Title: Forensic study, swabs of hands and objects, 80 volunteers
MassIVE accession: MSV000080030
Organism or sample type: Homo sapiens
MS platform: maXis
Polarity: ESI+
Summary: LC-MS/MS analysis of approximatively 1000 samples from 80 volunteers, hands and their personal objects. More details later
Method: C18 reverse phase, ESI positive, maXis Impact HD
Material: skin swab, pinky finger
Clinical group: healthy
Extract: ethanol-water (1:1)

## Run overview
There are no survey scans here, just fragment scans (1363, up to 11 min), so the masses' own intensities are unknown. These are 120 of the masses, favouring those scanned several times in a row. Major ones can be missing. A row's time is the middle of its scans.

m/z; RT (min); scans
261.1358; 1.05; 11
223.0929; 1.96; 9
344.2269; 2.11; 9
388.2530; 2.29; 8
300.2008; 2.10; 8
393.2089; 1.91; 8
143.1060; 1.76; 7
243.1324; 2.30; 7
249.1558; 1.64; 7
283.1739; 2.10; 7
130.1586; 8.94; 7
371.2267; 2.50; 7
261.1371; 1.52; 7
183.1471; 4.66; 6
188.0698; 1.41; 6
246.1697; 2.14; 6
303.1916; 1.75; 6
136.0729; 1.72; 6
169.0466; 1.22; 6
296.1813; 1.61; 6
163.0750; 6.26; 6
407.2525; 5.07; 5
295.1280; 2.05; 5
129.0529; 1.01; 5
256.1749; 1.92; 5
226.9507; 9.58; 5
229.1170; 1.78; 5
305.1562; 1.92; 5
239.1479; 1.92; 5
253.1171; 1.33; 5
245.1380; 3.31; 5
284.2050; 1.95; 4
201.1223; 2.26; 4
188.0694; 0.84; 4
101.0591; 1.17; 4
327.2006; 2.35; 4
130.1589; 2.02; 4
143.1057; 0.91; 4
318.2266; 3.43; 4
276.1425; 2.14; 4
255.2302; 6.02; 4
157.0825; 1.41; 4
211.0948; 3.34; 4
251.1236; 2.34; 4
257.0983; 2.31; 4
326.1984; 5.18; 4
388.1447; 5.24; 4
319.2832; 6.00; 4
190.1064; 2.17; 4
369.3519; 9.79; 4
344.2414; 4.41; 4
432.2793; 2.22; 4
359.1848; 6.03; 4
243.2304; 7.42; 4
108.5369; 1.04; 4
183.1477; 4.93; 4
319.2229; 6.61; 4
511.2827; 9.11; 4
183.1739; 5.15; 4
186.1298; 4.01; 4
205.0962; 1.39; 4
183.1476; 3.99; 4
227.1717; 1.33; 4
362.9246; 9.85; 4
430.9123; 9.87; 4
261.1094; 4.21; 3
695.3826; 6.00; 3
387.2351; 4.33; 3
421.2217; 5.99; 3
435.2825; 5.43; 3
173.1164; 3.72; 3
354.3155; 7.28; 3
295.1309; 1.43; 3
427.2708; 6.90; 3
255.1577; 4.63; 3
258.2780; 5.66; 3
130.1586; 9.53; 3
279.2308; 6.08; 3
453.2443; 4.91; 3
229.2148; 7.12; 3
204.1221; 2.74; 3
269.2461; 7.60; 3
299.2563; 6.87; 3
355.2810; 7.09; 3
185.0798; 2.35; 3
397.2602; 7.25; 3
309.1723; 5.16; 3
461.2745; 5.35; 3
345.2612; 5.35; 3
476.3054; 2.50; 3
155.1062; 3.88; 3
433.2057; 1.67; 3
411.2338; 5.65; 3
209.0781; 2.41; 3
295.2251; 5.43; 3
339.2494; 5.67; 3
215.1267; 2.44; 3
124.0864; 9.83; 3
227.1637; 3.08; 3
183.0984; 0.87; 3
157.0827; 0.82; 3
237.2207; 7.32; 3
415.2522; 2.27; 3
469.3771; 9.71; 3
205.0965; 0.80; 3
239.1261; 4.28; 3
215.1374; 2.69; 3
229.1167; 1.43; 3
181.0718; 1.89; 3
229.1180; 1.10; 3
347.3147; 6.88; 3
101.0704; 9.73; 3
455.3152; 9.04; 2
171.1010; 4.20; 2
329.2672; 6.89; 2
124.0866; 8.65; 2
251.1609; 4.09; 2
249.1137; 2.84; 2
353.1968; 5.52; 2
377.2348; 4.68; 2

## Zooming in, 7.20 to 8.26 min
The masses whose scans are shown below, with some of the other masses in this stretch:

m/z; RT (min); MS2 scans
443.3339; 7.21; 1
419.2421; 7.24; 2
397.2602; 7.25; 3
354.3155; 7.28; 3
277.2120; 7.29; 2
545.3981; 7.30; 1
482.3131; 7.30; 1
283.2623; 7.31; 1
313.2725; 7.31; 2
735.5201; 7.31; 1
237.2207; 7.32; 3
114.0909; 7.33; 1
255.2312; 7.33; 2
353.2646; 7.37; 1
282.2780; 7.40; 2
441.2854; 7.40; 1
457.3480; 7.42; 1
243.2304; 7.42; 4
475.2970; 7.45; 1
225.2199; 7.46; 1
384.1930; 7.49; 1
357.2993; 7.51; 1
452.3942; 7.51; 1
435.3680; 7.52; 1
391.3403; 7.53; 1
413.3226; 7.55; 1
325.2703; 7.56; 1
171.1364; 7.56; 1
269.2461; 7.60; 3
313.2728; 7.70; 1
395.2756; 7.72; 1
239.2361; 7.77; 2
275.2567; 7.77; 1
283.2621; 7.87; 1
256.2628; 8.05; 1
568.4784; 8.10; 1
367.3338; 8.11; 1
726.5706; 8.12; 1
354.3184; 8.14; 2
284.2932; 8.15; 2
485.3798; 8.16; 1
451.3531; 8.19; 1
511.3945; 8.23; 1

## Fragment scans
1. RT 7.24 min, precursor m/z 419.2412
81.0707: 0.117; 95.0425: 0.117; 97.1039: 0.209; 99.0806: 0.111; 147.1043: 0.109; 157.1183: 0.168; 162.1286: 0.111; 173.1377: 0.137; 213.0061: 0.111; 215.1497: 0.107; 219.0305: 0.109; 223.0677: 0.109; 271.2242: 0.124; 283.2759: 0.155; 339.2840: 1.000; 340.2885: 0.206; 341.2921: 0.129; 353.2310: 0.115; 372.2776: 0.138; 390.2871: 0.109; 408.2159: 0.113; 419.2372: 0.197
Best ion formula, uncertain: C19H40NaO6S+. Another ion of the same compound would help confirm this. Some main peaks are unassigned, so the spectrum may be mixed.

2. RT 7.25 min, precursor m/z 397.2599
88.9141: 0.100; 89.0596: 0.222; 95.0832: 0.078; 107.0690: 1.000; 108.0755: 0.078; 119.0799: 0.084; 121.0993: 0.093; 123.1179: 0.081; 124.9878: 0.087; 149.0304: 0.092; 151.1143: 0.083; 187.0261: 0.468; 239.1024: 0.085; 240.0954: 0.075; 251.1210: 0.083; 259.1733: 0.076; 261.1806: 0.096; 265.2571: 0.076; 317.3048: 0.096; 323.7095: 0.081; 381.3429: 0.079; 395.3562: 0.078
Best ion formula, uncertain: C19H41O6S+.
Annotated peaks: 89.0596: C4H9O2+ | 107.0690: C4H11O3+ | 187.0261: C4H11O6S+ | 317.3048: C19H41O3+ loss of SO3
Possible structures for C19H40O6S [M+H]+ (probability): CCCCCCCCCCCC(CCS(=O)(=O)O)COCCOCCO 20% | 2-(2-pentadecoxyethoxy)ethyl hydrogen sulfate, CCCCCCCCCCCCCCCOCCOCCOS(=O)(=O)O 7% | not listed 73%

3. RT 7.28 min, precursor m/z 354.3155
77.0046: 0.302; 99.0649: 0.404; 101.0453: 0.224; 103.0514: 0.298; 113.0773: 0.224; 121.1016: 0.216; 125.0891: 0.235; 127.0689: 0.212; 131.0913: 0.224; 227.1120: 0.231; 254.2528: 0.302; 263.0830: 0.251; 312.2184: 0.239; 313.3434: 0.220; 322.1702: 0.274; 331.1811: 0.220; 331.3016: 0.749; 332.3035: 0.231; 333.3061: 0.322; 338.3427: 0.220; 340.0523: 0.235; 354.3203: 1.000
Small ions: 121.1016 C9H13+. No confident formula. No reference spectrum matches.

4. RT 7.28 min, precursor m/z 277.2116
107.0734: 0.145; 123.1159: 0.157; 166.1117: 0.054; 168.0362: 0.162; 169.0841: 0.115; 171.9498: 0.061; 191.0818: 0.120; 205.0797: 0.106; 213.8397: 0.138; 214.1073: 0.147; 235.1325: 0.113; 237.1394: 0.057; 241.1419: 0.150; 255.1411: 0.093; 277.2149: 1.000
The ion is C16H30NaO2+. Another ion of the same compound would help confirm this. Some main peaks are unassigned, so the spectrum may be mixed.

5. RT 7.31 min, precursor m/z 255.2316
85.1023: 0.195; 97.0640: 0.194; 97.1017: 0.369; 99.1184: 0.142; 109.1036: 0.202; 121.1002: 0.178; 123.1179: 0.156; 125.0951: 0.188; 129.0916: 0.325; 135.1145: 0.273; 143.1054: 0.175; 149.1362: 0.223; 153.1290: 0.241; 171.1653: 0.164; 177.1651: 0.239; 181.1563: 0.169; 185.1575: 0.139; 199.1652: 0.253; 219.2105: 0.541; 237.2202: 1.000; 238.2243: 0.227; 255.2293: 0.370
The ion is C16H31O2+.

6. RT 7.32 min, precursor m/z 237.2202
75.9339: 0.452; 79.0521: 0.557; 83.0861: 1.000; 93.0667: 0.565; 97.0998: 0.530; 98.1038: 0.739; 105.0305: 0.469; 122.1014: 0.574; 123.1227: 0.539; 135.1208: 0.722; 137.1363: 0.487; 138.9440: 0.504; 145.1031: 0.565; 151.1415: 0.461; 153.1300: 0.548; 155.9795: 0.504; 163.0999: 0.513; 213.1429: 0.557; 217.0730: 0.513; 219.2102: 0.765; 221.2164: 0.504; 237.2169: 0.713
Neutral losses: H2O to 219.2102. Small ions: 97.0998 C7H13+, 83.0861 C6H11+. No confident formula. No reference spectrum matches.

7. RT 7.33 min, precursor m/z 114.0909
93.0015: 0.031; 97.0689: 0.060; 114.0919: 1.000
Best ion formula, uncertain: C6H12NO+. Possibly formed in the source.

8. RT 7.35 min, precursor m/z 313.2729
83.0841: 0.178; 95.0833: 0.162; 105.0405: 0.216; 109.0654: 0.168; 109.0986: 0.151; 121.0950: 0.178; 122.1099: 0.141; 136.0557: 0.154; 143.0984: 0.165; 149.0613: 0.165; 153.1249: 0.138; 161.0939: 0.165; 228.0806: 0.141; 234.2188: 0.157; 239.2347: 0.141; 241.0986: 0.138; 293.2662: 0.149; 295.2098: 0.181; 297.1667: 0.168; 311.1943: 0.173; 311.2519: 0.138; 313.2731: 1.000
Best ion formula, uncertain: C19H37O3+. Some main peaks are unassigned, so the spectrum may be mixed.

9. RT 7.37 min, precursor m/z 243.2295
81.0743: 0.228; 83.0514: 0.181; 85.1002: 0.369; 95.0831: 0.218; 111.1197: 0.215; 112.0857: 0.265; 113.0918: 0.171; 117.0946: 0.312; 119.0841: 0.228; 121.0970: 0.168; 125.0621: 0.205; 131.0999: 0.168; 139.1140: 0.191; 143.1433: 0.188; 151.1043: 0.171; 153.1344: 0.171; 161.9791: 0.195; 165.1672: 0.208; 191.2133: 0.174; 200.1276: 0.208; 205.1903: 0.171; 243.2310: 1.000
Best ion formula, uncertain: C15H31O2+. A better scan would help confirm this. Some main peaks are unassigned, so the spectrum may be mixed.

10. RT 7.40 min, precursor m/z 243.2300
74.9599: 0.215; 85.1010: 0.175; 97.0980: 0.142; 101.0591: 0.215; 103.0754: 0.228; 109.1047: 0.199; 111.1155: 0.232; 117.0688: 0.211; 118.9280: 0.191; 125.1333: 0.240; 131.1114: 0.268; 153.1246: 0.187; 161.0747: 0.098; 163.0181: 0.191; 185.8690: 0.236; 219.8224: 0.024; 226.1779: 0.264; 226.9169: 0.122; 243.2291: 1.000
Small ions: 111.1155 C8H15+, 85.1010 C6H13+. No confident formula. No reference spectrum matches.

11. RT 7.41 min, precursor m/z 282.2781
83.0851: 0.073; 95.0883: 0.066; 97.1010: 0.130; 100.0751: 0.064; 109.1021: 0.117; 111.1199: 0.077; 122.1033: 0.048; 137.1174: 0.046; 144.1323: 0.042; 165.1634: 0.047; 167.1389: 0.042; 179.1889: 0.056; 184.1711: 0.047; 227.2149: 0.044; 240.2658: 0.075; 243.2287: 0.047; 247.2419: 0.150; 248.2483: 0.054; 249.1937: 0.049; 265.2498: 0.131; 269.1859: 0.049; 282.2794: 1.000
A weak lead: FA 18:1 amide, C18H35NO, [M+H]+.

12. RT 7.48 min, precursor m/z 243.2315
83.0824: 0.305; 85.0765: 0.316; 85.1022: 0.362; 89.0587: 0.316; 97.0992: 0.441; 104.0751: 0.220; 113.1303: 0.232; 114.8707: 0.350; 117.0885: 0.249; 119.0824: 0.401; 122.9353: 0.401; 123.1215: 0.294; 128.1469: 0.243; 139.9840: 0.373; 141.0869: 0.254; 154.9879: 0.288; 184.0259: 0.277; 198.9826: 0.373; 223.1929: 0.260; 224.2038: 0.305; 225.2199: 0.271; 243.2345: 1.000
Neutral losses: H2O to 225.2199. Small ions: 89.0587 C4H9O2+. No confident formula. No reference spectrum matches.

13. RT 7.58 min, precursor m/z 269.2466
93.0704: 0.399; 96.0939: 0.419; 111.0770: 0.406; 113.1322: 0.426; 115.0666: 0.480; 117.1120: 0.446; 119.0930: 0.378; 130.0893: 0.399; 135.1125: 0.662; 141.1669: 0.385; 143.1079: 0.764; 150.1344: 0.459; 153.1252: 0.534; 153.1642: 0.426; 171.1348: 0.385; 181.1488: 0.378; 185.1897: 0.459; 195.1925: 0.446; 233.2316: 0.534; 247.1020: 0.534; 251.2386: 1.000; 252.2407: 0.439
The ion is C17H33O2+. Some main peaks are unassigned, so the spectrum may be mixed.

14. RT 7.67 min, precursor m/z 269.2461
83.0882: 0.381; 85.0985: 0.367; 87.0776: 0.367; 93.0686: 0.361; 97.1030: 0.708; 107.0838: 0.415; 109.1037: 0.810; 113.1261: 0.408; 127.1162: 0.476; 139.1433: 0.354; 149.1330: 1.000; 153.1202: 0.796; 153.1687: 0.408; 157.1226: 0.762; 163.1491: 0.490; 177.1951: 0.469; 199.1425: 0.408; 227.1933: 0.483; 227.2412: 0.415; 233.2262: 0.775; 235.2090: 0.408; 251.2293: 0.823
Best ion formula, uncertain: C17H33O2+. Some main peaks are unassigned, so the spectrum may be mixed.

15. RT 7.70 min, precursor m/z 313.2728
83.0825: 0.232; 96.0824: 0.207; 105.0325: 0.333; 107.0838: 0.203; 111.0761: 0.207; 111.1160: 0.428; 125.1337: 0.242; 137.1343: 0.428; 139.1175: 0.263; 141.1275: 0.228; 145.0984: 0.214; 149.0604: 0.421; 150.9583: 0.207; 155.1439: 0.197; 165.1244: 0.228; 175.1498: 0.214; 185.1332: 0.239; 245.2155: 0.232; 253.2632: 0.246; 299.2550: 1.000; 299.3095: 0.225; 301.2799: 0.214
The ion is C19H37O3+. Some main peaks are unassigned, so the spectrum may be mixed.

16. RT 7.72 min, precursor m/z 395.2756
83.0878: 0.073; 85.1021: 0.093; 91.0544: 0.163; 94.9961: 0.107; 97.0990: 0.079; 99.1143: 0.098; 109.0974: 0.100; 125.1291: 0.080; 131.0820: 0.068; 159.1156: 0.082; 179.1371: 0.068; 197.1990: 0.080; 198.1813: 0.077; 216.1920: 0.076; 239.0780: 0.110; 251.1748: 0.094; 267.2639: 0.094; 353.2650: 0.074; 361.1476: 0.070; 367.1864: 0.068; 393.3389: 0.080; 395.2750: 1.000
The ion is C21H40NaO5+. Another ion of the same compound would help confirm this.

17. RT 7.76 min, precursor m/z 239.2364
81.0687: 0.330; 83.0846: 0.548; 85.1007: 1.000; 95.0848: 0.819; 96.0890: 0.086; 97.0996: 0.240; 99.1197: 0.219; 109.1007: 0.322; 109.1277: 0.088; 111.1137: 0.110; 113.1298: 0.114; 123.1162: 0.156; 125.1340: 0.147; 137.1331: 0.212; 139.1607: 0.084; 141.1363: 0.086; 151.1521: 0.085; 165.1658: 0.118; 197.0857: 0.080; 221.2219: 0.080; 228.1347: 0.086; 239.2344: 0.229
The ion is C16H31O+. Class: Fatty Acyls.
Annotated peaks: 81.0687: C6H9+ loss of C10H22O | 83.0846: C6H11+ loss of C10H20O | 85.1007: C6H13+ loss of C10H18O | 95.0848: C7H11+ loss of C9H20O | 109.1007: C8H13+ loss of C8H18O | 123.1162: C9H15+ loss of C7H16O | 137.1331: C10H17+ loss of C6H14O | 239.2344: C16H31O+ precursor

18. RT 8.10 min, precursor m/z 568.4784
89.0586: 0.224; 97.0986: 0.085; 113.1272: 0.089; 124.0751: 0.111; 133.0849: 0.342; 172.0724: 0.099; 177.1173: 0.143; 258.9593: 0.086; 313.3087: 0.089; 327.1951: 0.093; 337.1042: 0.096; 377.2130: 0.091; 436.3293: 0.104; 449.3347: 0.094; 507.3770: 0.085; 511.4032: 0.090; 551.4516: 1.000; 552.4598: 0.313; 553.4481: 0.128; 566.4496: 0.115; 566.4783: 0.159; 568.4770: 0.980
Best ion formula, uncertain: C30H66NO8+. The call may need more than this one scan.
Annotated peaks: 551.4516: C30H63O8+ loss of NH3 | 568.4770: C30H66NO8+ precursor
Possible structures for C30H62O8 [M+NH4]+ (probability): CCCCCCCCCCCCCCCCOCCOCCOCCOCCOCCOCCOCCO 30% | not listed 70%

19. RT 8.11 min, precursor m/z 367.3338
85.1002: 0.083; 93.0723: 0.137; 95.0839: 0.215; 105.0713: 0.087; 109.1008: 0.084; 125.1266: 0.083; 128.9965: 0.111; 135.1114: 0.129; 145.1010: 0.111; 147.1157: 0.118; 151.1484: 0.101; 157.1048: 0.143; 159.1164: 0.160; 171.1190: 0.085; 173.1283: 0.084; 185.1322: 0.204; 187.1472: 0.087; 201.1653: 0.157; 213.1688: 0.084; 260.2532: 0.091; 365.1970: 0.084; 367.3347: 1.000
Best ion formula, uncertain: C27H43+.

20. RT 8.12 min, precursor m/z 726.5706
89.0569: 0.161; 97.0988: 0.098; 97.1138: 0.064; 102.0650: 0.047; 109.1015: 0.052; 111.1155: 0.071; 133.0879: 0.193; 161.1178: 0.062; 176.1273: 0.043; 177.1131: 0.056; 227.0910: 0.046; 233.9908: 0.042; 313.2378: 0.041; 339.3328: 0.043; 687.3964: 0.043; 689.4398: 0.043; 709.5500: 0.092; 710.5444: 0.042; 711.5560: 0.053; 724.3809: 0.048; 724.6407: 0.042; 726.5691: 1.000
Best ion formula, uncertain: C38H80NO11+.

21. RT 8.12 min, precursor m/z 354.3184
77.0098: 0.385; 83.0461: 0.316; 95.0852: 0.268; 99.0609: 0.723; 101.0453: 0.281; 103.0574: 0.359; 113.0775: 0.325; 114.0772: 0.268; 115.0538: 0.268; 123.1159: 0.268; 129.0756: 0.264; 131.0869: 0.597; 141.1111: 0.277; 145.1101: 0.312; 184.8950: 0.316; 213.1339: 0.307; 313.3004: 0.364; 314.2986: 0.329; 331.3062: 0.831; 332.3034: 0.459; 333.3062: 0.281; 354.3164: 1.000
Small ions: 123.1159 C9H15+, 115.0538 C9H7+, 95.0852 C7H11+. No confident formula. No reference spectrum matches.

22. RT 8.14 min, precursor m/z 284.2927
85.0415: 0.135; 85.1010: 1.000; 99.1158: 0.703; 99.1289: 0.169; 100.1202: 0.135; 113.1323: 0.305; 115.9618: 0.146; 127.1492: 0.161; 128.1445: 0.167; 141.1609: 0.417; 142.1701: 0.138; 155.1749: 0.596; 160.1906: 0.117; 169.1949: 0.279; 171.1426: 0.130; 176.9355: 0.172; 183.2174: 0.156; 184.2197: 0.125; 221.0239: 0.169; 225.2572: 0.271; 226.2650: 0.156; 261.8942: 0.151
The ion is C18H38NO+. A better scan would help confirm this.

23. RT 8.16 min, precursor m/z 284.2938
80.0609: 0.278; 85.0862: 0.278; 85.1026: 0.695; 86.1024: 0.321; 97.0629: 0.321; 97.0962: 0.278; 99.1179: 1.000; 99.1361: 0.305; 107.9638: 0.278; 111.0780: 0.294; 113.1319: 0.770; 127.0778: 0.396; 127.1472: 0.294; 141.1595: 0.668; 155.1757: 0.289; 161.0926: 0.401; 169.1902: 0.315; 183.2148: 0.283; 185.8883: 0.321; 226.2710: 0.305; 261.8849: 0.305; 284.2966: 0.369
The ion is C18H38NO+. Some main peaks are unassigned, so the spectrum may be mixed.

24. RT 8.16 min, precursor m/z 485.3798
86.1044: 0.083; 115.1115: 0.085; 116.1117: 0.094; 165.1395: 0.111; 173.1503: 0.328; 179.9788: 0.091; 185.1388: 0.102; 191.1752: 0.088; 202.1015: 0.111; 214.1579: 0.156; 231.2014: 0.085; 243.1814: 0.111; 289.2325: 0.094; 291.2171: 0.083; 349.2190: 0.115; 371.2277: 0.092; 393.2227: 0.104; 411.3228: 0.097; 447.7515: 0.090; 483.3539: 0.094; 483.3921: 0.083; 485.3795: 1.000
The ion is C26H54NaO6+. Another ion of the same compound would help confirm this.

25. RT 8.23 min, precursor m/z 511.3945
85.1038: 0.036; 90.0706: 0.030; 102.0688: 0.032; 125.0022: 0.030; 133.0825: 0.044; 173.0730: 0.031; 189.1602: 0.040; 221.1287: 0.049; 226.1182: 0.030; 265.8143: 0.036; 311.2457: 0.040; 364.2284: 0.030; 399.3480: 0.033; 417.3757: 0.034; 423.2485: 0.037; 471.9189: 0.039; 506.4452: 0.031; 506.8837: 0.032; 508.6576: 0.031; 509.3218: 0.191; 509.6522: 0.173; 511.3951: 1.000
Best ion formula, uncertain: C28H56NaO6+.

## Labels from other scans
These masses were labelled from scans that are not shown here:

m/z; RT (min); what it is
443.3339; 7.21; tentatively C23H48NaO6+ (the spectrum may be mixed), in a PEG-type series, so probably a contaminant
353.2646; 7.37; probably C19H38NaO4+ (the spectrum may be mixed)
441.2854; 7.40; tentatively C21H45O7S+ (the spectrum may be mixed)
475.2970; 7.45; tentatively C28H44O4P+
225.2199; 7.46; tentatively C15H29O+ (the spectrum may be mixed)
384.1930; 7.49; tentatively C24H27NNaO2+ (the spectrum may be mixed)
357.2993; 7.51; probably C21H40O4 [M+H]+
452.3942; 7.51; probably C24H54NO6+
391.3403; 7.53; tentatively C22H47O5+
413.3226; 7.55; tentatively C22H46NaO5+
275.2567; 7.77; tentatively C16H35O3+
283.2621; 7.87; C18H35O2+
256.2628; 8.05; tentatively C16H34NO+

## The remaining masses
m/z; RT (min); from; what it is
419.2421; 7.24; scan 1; tentatively C19H40NaO6S+ (the spectrum may be mixed)
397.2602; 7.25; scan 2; tentatively C19H41O6S+
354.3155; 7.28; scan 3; unknown
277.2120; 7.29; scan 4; probably C16H30NaO2+ (the spectrum may be mixed)
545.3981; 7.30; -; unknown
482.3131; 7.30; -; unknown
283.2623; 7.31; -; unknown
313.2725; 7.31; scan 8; tentatively C19H37O3+ (the spectrum may be mixed)
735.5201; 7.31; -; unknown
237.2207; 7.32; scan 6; unknown
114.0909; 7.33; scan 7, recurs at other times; tentatively C6H12NO+ (perhaps background, or a peak's tail)
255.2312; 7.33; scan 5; probably C16H31O2+
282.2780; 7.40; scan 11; tentatively FA 18:1 amide, C18H35NO [M+H]+, usually a lab contaminant
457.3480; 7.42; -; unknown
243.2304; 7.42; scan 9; tentatively C15H31O2+ (the spectrum may be mixed)
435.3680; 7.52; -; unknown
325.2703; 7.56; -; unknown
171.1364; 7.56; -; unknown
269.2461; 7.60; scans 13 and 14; probably C17H33O2+ (the spectrum may be mixed)
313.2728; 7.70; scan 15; probably C19H37O3+ (the spectrum may be mixed)
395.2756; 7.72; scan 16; probably C21H40NaO5+
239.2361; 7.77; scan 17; C16H31O+
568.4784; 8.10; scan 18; tentatively C30H66NO8+
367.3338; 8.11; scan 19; tentatively C27H43+
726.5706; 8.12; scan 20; tentatively C38H80NO11+
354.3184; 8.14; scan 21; unknown
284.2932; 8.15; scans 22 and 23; probably C18H38NO+
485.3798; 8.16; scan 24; probably C26H54NaO6+
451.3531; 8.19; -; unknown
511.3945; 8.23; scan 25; tentatively C28H56NaO6+